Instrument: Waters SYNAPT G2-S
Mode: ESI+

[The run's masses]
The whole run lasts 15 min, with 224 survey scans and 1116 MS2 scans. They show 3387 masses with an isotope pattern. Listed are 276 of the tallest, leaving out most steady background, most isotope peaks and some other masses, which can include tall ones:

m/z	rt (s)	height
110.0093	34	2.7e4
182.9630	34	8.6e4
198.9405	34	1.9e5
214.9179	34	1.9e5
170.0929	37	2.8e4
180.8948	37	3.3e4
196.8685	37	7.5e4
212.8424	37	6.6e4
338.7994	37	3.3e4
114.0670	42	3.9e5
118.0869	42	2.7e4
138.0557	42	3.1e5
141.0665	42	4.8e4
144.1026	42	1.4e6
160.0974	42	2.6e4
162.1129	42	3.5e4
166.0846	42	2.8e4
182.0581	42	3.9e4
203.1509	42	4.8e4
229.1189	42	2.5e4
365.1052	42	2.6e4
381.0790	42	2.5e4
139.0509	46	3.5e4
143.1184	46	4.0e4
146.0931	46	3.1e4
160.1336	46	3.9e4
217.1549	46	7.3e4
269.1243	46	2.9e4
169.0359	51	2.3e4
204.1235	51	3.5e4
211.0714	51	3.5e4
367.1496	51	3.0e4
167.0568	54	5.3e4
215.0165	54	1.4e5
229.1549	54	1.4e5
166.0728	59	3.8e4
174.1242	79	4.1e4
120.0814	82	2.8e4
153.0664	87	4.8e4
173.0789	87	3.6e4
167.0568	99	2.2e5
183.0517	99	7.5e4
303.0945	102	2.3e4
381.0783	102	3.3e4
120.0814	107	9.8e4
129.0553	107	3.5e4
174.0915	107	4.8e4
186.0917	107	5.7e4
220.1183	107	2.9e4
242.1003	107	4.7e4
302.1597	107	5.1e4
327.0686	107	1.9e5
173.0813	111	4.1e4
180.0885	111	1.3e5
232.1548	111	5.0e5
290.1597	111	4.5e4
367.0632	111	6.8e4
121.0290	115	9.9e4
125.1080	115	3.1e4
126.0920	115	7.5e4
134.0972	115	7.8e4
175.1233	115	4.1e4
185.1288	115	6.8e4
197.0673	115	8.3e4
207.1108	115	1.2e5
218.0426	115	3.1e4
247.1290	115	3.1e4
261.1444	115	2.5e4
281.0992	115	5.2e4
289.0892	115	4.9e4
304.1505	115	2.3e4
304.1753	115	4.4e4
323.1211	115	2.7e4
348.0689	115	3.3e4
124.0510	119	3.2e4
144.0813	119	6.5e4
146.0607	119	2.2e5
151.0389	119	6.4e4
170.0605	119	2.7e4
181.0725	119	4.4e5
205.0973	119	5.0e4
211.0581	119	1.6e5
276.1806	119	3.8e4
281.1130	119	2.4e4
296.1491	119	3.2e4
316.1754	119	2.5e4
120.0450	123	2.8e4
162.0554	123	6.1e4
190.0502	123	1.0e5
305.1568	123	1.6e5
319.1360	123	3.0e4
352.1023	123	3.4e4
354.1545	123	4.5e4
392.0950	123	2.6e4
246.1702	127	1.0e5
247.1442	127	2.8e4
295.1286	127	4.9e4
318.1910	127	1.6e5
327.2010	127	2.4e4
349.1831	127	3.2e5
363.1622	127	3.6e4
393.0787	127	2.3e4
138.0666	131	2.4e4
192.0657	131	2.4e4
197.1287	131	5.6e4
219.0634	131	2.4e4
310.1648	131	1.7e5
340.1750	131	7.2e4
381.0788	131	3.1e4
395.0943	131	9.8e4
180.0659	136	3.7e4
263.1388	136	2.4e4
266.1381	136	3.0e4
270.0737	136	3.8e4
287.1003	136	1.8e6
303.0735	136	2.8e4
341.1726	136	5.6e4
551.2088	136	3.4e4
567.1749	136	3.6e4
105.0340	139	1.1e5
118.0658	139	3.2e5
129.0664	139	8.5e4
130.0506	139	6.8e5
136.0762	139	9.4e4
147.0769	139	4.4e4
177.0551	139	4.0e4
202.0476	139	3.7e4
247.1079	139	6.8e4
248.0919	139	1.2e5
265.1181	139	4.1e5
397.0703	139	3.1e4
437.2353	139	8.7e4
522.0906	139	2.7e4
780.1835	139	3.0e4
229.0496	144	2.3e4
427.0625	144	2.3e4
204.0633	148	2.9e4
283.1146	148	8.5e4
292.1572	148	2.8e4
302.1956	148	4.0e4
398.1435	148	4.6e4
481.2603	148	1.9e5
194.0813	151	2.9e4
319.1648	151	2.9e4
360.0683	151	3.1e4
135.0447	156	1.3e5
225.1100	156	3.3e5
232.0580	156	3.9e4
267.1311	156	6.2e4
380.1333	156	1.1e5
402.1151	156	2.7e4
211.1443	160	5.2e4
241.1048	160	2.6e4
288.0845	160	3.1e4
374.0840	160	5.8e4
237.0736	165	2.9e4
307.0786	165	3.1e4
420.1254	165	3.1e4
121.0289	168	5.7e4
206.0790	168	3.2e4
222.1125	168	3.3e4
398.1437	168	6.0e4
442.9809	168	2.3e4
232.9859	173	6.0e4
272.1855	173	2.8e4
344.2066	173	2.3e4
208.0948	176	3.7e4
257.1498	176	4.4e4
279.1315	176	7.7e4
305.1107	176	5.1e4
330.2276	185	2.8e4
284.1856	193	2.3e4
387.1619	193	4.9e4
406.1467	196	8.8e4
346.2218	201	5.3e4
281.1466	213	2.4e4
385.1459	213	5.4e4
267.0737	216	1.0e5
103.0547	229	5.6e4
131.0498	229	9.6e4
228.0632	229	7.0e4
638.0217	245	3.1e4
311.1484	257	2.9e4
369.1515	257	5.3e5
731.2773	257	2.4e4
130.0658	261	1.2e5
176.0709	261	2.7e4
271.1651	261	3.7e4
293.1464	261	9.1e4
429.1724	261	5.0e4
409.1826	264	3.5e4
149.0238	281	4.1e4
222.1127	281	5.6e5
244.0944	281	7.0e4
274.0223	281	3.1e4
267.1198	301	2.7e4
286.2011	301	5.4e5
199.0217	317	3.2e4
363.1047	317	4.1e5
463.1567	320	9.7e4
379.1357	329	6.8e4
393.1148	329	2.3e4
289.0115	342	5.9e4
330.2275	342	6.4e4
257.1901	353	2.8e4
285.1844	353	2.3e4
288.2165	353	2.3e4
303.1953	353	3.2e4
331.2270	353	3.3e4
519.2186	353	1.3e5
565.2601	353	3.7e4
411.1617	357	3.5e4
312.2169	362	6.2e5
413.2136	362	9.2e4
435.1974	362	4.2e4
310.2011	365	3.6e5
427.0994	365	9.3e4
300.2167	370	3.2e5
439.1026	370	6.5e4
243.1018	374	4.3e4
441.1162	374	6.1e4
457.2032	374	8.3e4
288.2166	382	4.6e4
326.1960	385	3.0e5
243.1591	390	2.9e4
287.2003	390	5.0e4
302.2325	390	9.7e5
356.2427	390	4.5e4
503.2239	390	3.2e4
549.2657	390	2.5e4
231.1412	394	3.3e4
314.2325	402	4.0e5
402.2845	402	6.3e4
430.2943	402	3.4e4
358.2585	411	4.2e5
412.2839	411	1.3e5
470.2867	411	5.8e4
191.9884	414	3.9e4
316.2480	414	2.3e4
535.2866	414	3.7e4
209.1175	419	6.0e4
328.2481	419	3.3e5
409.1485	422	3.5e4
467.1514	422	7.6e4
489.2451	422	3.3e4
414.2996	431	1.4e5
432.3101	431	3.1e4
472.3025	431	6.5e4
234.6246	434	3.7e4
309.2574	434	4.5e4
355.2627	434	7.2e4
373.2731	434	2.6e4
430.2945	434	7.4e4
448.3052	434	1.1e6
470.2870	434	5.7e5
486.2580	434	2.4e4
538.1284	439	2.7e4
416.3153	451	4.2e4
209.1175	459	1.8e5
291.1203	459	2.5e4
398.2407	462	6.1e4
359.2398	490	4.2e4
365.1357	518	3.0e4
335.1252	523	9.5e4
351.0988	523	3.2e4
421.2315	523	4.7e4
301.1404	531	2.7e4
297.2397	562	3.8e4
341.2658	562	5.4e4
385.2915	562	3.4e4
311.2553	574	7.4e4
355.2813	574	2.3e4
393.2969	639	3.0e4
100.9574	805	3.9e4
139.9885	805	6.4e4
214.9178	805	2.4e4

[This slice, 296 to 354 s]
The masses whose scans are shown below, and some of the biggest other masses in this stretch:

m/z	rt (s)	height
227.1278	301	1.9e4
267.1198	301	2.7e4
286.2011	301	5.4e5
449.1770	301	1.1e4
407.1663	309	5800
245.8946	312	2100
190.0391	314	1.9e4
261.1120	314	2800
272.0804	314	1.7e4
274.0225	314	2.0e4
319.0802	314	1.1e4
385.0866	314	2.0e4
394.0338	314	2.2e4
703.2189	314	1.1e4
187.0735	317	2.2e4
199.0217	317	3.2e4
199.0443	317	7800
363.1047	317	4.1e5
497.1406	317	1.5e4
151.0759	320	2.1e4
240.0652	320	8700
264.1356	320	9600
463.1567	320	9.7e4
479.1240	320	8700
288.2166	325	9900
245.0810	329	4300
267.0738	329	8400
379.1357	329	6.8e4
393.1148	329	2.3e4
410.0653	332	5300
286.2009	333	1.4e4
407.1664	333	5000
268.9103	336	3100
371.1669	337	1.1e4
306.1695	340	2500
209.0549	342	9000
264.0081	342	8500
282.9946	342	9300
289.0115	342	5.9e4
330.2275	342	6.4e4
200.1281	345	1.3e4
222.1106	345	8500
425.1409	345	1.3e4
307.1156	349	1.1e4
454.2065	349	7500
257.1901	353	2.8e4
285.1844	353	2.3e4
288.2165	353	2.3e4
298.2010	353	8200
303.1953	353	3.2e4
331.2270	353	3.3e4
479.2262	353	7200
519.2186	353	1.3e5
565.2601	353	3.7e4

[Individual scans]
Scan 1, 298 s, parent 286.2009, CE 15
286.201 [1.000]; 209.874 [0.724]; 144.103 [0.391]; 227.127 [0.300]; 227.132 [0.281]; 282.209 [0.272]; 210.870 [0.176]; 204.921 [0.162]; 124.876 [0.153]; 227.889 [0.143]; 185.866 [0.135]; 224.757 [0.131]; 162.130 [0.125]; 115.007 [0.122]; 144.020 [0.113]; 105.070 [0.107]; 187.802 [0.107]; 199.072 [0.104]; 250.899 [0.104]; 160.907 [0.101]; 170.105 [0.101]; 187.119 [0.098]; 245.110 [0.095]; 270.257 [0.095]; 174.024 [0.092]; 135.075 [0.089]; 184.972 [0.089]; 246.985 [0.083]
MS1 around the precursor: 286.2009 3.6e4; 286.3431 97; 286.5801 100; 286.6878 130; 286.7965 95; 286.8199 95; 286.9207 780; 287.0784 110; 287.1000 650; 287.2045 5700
Composition C15H28NO4+; not identified further. A better scan would help confirm this. Much of the strong signal is not assigned to this ion.

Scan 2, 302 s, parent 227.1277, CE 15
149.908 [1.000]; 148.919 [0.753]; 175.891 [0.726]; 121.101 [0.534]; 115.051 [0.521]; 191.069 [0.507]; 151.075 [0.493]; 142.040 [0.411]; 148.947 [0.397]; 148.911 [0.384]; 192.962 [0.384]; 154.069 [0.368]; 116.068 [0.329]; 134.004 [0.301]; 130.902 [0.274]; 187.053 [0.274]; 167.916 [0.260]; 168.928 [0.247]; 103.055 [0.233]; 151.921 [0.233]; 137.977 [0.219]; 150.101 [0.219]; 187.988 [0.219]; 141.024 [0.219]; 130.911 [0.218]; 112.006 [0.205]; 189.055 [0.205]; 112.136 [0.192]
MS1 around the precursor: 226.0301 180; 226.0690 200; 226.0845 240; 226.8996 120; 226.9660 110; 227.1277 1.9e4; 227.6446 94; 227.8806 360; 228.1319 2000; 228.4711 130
Comes out with scan 1, whose fragments include this mass, so it may be a piece broken off in the ion source. From this scan alone: Ion formula probably C12H19O4+. A better scan would help confirm this. Much of the strong signal is not assigned to this ion.

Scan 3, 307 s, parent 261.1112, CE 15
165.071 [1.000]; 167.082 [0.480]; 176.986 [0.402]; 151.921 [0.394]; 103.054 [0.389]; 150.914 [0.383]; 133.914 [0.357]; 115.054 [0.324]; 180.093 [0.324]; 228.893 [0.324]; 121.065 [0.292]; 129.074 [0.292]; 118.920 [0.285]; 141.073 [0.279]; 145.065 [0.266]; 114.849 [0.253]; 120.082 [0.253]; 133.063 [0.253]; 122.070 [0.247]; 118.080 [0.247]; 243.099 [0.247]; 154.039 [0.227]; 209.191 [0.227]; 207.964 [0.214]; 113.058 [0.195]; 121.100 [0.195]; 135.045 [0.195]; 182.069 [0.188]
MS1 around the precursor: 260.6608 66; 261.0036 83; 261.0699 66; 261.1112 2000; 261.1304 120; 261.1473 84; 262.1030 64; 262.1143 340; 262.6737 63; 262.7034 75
Precursor loses C6H10O4 to 115.054. Fragments with one fitting formula: 103.054 C8H7+. Formula: undetermined. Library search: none.

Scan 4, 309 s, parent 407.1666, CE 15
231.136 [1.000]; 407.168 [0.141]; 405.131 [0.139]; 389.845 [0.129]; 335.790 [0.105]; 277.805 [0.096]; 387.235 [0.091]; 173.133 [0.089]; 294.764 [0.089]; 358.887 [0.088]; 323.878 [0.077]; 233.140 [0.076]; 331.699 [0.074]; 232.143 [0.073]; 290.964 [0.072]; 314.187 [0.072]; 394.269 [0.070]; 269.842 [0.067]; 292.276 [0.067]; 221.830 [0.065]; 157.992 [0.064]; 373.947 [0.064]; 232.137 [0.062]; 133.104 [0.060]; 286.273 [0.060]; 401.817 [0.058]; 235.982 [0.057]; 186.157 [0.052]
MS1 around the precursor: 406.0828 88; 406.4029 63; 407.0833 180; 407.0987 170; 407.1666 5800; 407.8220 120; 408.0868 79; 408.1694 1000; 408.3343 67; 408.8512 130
Precursor loses C6H8O6 to 231.136. Fragments with one fitting formula: 173.133 C13H17+. Formula: undetermined. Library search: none.

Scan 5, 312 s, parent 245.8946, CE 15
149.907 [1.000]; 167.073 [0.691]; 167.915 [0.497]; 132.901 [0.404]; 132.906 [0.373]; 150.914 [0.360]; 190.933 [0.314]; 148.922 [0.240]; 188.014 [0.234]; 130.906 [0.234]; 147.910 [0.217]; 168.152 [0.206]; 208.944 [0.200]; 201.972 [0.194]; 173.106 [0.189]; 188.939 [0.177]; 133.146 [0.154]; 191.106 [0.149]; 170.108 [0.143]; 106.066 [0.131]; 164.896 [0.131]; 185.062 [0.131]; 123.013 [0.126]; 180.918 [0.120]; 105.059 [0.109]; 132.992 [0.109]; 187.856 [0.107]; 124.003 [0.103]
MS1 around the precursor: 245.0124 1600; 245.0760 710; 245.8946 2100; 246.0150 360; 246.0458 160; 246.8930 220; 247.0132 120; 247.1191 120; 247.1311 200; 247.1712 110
Likely inorganic or metal-containing ion. A better scan would help confirm this. Confidence 0.78.

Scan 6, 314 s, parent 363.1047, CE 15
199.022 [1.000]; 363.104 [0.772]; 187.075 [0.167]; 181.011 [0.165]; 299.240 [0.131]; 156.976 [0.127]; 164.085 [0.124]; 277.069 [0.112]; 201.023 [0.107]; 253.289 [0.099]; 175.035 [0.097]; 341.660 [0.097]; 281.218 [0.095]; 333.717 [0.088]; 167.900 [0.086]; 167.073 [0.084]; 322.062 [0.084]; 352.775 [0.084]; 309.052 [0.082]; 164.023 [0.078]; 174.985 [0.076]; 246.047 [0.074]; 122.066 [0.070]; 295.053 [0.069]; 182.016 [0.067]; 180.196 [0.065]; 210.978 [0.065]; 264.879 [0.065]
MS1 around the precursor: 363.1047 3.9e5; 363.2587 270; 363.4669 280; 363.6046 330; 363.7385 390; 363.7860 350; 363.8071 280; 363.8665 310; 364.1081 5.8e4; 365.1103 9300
Ion formula probably C16H20NaO8+. Confidence 0.63.
Peak assignments:
  363.104 C16H20NaO8+ precursor
  199.022 C6H8NaO6+
  187.075 C12H11O2+
  181.011 C6H6NaO5+

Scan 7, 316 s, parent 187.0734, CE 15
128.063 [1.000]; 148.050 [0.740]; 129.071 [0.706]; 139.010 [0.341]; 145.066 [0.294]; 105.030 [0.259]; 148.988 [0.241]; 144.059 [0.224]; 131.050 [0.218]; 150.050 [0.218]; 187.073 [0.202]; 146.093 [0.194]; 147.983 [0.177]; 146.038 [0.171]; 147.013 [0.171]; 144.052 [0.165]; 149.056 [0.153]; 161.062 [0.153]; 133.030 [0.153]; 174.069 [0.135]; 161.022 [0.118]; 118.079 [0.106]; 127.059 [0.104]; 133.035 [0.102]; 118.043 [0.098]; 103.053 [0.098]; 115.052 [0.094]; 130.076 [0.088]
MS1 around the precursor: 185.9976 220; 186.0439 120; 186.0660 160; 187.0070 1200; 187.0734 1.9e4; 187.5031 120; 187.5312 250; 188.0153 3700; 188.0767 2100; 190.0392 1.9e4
Comes out with scan 6, whose fragments include this mass, so it may be a piece formed before the scan. From this scan alone: Ion formula probably C10H12NaO2+. This ion alone may not settle the call. Confidence 0.72.
Peak assignments:
  187.073 C10H12NaO2+ precursor
  149.056 C7H10NaO2+ loss of C3H2
  145.066 C10H9O+
  131.050 C9H7O+
  129.071 C10H9+
  103.053 C8H7+ loss of C2H5NaO2

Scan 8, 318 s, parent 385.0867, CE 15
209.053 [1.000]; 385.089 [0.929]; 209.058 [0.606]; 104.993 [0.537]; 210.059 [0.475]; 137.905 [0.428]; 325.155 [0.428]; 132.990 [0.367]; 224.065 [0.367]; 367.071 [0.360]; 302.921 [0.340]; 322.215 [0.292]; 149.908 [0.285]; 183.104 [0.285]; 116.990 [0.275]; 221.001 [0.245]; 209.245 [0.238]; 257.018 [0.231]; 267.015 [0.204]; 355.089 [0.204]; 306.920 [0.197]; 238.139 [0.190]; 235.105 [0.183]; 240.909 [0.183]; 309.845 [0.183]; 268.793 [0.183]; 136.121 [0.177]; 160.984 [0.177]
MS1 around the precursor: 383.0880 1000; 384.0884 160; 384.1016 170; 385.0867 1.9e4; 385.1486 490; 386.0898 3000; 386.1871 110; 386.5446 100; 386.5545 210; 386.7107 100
Comes out with scan 6, and together they fit one molecule, C16H20O8, as [M+Na]+ there and [M+2Na-H]+ here. From this scan alone: Precursor loses C6H8O6 to 209.053. Formula: undetermined. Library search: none.

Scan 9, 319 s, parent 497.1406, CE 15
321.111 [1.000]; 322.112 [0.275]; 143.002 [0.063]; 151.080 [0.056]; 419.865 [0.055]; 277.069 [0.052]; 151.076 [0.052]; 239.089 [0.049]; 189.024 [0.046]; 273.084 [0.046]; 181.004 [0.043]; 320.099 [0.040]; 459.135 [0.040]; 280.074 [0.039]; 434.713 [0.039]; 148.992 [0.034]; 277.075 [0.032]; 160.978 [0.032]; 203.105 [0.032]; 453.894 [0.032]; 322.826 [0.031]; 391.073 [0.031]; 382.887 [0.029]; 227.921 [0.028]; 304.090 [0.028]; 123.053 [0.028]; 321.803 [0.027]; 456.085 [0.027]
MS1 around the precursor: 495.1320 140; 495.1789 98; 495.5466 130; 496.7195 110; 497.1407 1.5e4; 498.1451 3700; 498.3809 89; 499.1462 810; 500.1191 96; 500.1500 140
Ion formula probably C24H26NaO10+. A better scan would help confirm this. Confidence 0.77.
Peak assignments:
  321.111 C18H18NaO4+
  273.084 C8H17O10+
  239.089 C10H16NaO5+
  151.076 C9H11O2+

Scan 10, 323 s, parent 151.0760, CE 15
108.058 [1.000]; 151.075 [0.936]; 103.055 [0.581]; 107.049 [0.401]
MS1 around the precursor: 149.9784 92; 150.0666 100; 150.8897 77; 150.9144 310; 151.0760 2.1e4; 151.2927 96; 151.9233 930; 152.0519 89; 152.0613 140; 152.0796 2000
Composition C9H11O2+; not identified further. Confidence 0.97.
Possible structures for C9H10O2 [M+H]+ (probability):
  C=c1cccc(OC)c1=CO: 0.18
  p-Coumaryl alcohol, OCC=Cc1ccc(O)cc1: 0.07
  3-propan-2-ylcyclohexa-3,5-diene-1,2-dione, CC(C)C1=CC=CC(=O)C1=O: 0.06
  2-(4-methoxyphenyl)acetaldehyde, COc1ccc(CC=O)cc1: 0.05
  none of these: 0.64
Peak assignments:
  151.075 C9H11O2+ precursor
  107.049 C7H7O+ loss of C2H4O
  103.055 C8H7+ loss of CH4O2

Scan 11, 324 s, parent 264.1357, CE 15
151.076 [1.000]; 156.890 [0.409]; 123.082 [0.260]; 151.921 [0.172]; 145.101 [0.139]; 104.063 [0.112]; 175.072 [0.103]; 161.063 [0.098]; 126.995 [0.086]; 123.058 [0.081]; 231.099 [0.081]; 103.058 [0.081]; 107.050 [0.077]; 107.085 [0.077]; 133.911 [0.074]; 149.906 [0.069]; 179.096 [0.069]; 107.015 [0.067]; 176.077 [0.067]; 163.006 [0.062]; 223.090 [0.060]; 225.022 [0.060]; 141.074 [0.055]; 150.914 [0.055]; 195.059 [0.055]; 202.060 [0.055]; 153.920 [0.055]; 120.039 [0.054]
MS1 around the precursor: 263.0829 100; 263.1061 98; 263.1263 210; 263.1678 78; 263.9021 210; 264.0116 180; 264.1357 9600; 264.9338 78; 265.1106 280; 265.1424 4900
Fragments with one fitting formula: 145.101 C11H13+, 123.082 C8H11O+, 107.050 C7H7O+. Formula: undetermined. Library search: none.

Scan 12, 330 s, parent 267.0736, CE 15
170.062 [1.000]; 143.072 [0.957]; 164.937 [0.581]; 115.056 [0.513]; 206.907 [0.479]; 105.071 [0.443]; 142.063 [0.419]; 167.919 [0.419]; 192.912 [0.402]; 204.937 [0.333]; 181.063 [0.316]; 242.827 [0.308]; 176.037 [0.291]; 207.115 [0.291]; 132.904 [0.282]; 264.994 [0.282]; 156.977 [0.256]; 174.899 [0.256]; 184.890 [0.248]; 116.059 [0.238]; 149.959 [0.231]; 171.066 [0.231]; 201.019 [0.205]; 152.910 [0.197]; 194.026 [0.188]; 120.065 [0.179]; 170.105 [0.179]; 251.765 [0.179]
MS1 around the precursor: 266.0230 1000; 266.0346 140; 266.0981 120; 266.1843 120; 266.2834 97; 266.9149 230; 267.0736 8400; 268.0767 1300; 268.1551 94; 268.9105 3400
Ion formula probably C13H12N2NaO3+. A better scan would help confirm this. Much of the strong signal is not assigned to this ion.

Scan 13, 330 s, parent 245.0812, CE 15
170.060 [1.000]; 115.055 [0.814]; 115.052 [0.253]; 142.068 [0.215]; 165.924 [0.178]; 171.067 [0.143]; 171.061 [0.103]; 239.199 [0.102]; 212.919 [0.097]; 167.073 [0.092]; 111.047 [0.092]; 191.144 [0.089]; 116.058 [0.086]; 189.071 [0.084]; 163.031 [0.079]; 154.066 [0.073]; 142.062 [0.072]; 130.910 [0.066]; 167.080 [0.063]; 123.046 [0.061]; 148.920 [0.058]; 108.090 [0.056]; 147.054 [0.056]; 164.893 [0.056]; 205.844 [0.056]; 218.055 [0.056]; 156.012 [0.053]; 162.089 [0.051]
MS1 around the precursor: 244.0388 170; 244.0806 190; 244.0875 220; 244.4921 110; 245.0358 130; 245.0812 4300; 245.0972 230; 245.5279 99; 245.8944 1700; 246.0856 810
Ion formula probably C14H13O4+. A better scan would help confirm this. Much of the strong signal is not assigned to this ion.

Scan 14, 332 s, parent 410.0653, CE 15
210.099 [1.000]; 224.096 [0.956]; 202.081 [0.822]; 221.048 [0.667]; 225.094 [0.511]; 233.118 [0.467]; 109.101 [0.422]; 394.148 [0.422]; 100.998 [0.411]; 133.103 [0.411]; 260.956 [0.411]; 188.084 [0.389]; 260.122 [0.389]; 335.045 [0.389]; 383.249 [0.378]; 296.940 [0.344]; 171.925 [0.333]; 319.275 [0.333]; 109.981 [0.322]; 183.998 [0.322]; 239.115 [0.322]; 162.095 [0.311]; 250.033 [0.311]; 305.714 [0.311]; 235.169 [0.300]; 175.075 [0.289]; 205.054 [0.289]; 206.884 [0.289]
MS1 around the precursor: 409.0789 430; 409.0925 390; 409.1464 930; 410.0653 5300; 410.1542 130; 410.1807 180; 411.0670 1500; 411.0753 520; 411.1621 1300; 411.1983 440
Formula: undetermined. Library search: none.

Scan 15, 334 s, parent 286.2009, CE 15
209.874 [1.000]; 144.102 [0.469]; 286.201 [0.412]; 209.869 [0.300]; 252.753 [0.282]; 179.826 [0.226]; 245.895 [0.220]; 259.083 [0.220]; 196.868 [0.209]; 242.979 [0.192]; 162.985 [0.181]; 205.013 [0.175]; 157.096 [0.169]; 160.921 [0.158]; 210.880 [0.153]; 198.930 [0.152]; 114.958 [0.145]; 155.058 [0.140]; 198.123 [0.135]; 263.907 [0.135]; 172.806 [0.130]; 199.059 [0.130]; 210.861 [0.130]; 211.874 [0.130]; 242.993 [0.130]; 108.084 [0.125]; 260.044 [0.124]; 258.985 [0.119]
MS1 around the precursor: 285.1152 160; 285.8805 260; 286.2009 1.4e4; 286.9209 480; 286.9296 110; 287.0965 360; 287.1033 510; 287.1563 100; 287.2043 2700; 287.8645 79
Composition C15H28NO4+; not identified further. A better scan would help confirm this. Much of the strong signal is not assigned to this ion.

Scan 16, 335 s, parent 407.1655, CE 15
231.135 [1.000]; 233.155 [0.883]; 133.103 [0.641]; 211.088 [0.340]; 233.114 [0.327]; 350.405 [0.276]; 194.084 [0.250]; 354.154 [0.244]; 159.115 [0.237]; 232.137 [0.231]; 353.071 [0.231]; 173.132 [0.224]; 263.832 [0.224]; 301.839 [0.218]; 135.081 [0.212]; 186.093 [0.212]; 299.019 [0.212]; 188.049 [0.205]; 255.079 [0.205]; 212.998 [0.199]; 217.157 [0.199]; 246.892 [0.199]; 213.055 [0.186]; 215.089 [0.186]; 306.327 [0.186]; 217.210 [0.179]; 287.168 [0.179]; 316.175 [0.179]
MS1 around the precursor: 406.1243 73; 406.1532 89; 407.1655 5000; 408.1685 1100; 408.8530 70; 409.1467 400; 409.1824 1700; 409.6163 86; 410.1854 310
Precursor loses C6H8O6 to 231.135. Formula: undetermined. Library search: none.

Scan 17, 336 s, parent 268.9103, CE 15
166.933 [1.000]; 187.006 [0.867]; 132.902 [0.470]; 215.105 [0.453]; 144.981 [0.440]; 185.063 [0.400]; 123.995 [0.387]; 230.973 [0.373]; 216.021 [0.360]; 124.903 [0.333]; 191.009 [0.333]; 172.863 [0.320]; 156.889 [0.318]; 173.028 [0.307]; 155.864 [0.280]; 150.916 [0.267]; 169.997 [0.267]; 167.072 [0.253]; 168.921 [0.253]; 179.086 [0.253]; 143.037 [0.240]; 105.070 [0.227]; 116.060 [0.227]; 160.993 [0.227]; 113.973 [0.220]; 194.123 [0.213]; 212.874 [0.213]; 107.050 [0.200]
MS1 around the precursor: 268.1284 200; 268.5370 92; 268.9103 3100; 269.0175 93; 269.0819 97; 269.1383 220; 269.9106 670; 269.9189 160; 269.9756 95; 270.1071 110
Formula: undetermined. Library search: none.

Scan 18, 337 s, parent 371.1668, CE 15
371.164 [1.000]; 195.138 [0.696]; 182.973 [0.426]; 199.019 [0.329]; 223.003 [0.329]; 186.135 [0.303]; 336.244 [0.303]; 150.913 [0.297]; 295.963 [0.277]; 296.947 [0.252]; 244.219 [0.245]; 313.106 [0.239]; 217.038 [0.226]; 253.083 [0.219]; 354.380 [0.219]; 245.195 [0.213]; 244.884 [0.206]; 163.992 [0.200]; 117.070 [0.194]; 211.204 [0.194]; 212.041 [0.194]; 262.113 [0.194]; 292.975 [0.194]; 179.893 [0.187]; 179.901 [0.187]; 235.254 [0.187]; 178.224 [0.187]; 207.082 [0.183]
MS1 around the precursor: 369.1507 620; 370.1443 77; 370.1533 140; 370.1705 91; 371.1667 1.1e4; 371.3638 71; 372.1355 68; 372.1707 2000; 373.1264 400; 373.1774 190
Composition C16H28NaO8+; not identified further. A better scan would help confirm this. Much of the strong signal is not assigned to this ion.

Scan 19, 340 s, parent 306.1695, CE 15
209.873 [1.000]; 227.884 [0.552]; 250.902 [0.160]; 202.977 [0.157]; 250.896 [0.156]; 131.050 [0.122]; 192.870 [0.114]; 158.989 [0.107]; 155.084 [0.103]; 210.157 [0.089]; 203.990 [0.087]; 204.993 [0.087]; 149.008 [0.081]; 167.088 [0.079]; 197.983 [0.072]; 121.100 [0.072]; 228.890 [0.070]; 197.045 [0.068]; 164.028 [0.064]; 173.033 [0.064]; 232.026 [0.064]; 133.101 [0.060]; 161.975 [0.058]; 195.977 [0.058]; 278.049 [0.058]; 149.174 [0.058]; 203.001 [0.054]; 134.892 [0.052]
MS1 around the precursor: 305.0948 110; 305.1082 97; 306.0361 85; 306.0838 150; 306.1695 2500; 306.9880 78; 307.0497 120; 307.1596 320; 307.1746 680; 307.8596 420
Ion formula probably C17H24NO4+. A better scan would help confirm this. Much of the strong signal is not assigned to this ion.

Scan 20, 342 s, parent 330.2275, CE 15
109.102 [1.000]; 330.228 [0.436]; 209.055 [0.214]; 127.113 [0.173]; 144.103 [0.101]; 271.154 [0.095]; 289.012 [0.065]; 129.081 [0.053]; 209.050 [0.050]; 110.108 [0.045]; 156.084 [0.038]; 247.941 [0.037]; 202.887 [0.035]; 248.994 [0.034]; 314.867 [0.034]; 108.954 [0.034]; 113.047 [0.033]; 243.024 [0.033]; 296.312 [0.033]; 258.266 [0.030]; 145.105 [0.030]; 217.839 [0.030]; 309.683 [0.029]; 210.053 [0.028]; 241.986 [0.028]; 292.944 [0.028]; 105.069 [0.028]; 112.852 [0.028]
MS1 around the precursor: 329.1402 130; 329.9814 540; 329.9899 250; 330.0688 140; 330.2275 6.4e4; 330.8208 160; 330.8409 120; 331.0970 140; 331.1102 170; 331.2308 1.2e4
Ion formula probably C17H32NO5+. Confidence 0.53.
Peak assignments:
  330.228 C17H32NO5+ precursor
  271.154 C14H23O5+ loss of C3H9N
  144.103 C7H14NO2+
  109.102 C8H13+

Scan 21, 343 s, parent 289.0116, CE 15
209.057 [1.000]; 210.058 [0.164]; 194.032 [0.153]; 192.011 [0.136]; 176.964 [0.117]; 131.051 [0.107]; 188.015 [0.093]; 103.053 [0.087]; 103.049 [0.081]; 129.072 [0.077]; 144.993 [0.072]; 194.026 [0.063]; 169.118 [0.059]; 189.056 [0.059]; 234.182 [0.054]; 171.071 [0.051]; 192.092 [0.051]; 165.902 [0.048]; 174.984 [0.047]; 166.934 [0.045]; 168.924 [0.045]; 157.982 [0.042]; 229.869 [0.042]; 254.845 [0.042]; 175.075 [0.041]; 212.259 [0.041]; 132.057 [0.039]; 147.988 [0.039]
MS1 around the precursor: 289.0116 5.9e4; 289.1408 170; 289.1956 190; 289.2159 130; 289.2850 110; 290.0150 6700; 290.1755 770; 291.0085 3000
Precursor loses SO3 to 209.057. Fragments with one fitting formula: 103.049 C3H7N2O2+. Formula: undetermined. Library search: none.

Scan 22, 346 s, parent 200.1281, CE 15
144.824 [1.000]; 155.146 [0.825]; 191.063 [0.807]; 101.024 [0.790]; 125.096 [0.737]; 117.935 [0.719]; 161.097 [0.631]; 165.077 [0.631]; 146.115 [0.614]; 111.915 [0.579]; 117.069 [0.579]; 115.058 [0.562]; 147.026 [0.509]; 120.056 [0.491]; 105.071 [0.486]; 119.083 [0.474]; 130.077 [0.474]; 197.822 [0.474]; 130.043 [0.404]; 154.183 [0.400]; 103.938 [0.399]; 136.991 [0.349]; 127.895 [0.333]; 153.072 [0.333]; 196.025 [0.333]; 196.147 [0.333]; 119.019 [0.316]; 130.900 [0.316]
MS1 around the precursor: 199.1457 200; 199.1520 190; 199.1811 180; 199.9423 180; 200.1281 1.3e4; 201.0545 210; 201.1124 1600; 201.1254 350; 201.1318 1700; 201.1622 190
Ion formula probably C10H18NO3+. Much of the strong signal is not assigned to this ion.

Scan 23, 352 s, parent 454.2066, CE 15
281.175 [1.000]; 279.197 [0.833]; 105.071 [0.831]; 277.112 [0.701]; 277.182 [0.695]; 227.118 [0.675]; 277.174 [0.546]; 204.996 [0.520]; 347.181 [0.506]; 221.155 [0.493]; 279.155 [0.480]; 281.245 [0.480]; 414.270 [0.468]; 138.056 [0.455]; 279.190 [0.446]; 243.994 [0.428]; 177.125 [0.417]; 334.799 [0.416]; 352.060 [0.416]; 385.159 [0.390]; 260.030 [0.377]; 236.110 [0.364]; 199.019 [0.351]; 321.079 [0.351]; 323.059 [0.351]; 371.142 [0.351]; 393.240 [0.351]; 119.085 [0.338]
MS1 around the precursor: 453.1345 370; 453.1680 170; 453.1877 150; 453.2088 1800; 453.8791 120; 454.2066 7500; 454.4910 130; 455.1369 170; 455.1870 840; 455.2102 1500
Composition C22H32NO9+; not identified further. A better scan would help confirm this.

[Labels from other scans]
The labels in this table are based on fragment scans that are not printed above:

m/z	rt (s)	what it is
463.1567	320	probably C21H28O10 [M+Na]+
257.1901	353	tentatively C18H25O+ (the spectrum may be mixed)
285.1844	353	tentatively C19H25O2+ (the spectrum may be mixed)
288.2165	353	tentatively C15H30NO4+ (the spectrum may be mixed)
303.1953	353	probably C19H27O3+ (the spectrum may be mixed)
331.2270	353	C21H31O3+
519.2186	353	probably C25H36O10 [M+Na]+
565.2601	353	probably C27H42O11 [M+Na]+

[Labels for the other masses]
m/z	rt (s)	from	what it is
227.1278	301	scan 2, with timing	C12H19O4+, probably an in-source fragment of the molecule that gives 286.2011 (C15H28NO4+)
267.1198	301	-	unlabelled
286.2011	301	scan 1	probably C15H28NO4+ (the spectrum may be mixed)
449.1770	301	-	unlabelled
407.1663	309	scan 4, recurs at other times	unlabelled (perhaps background, or a peak's tail)
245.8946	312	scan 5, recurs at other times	probably an inorganic or metal-containing ion (perhaps background, or a peak's tail)
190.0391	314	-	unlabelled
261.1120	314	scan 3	unlabelled
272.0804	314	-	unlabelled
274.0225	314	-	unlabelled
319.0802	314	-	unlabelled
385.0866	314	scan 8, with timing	probably [M+2Na-H]+ of the molecule that gives 363.1047 (tentatively C16H20O8)
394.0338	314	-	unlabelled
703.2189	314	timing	probably [2M+Na]+ of the molecule that gives 363.1047 (tentatively C16H20O8)
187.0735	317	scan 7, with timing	C10H12NaO2+, probably an in-source fragment of the molecule that gives 363.1047 (tentatively C16H20O8)
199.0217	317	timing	probably an in-source fragment of the molecule that gives 363.1047 (tentatively C16H20O8)
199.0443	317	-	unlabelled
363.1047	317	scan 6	tentatively C16H20NaO8+, which with 385.0866, 703.2189, 187.0735 and 199.0217 fits [M+Na]+ of C16H20O8
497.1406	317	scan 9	tentatively C24H26NaO10+
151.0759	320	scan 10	C9H11O2+
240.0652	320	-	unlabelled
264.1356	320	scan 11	unlabelled
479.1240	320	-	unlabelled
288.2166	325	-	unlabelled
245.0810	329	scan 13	tentatively C14H13O4+ (the spectrum may be mixed)
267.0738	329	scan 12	tentatively C13H12N2NaO3+ (the spectrum may be mixed)
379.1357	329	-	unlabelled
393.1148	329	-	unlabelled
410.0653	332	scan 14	unlabelled
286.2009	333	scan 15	probably C15H28NO4+ (the spectrum may be mixed)
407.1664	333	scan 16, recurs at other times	unlabelled (perhaps background, or a peak's tail)
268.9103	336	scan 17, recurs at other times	unlabelled (perhaps background, or a peak's tail)
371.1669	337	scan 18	probably C16H28NaO8+ (the spectrum may be mixed)
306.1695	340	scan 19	tentatively C17H24NO4+ (the spectrum may be mixed)
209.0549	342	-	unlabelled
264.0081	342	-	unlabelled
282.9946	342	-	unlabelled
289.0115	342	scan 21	unlabelled
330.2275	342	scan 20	tentatively C17H32NO5+
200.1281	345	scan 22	tentatively C10H18NO3+ (the spectrum may be mixed)
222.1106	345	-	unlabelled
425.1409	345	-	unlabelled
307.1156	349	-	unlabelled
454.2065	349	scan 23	probably C22H32NO9+
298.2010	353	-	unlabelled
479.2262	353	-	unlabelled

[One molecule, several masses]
- At 317 s, 5 masses probably come from one molecule, C16H20O8: 363.1047 [M+Na]+, 385.0866 [M+2Na-H]+, 703.2189 [2M+Na]+, 187.0735 fragment and 199.0217 fragment.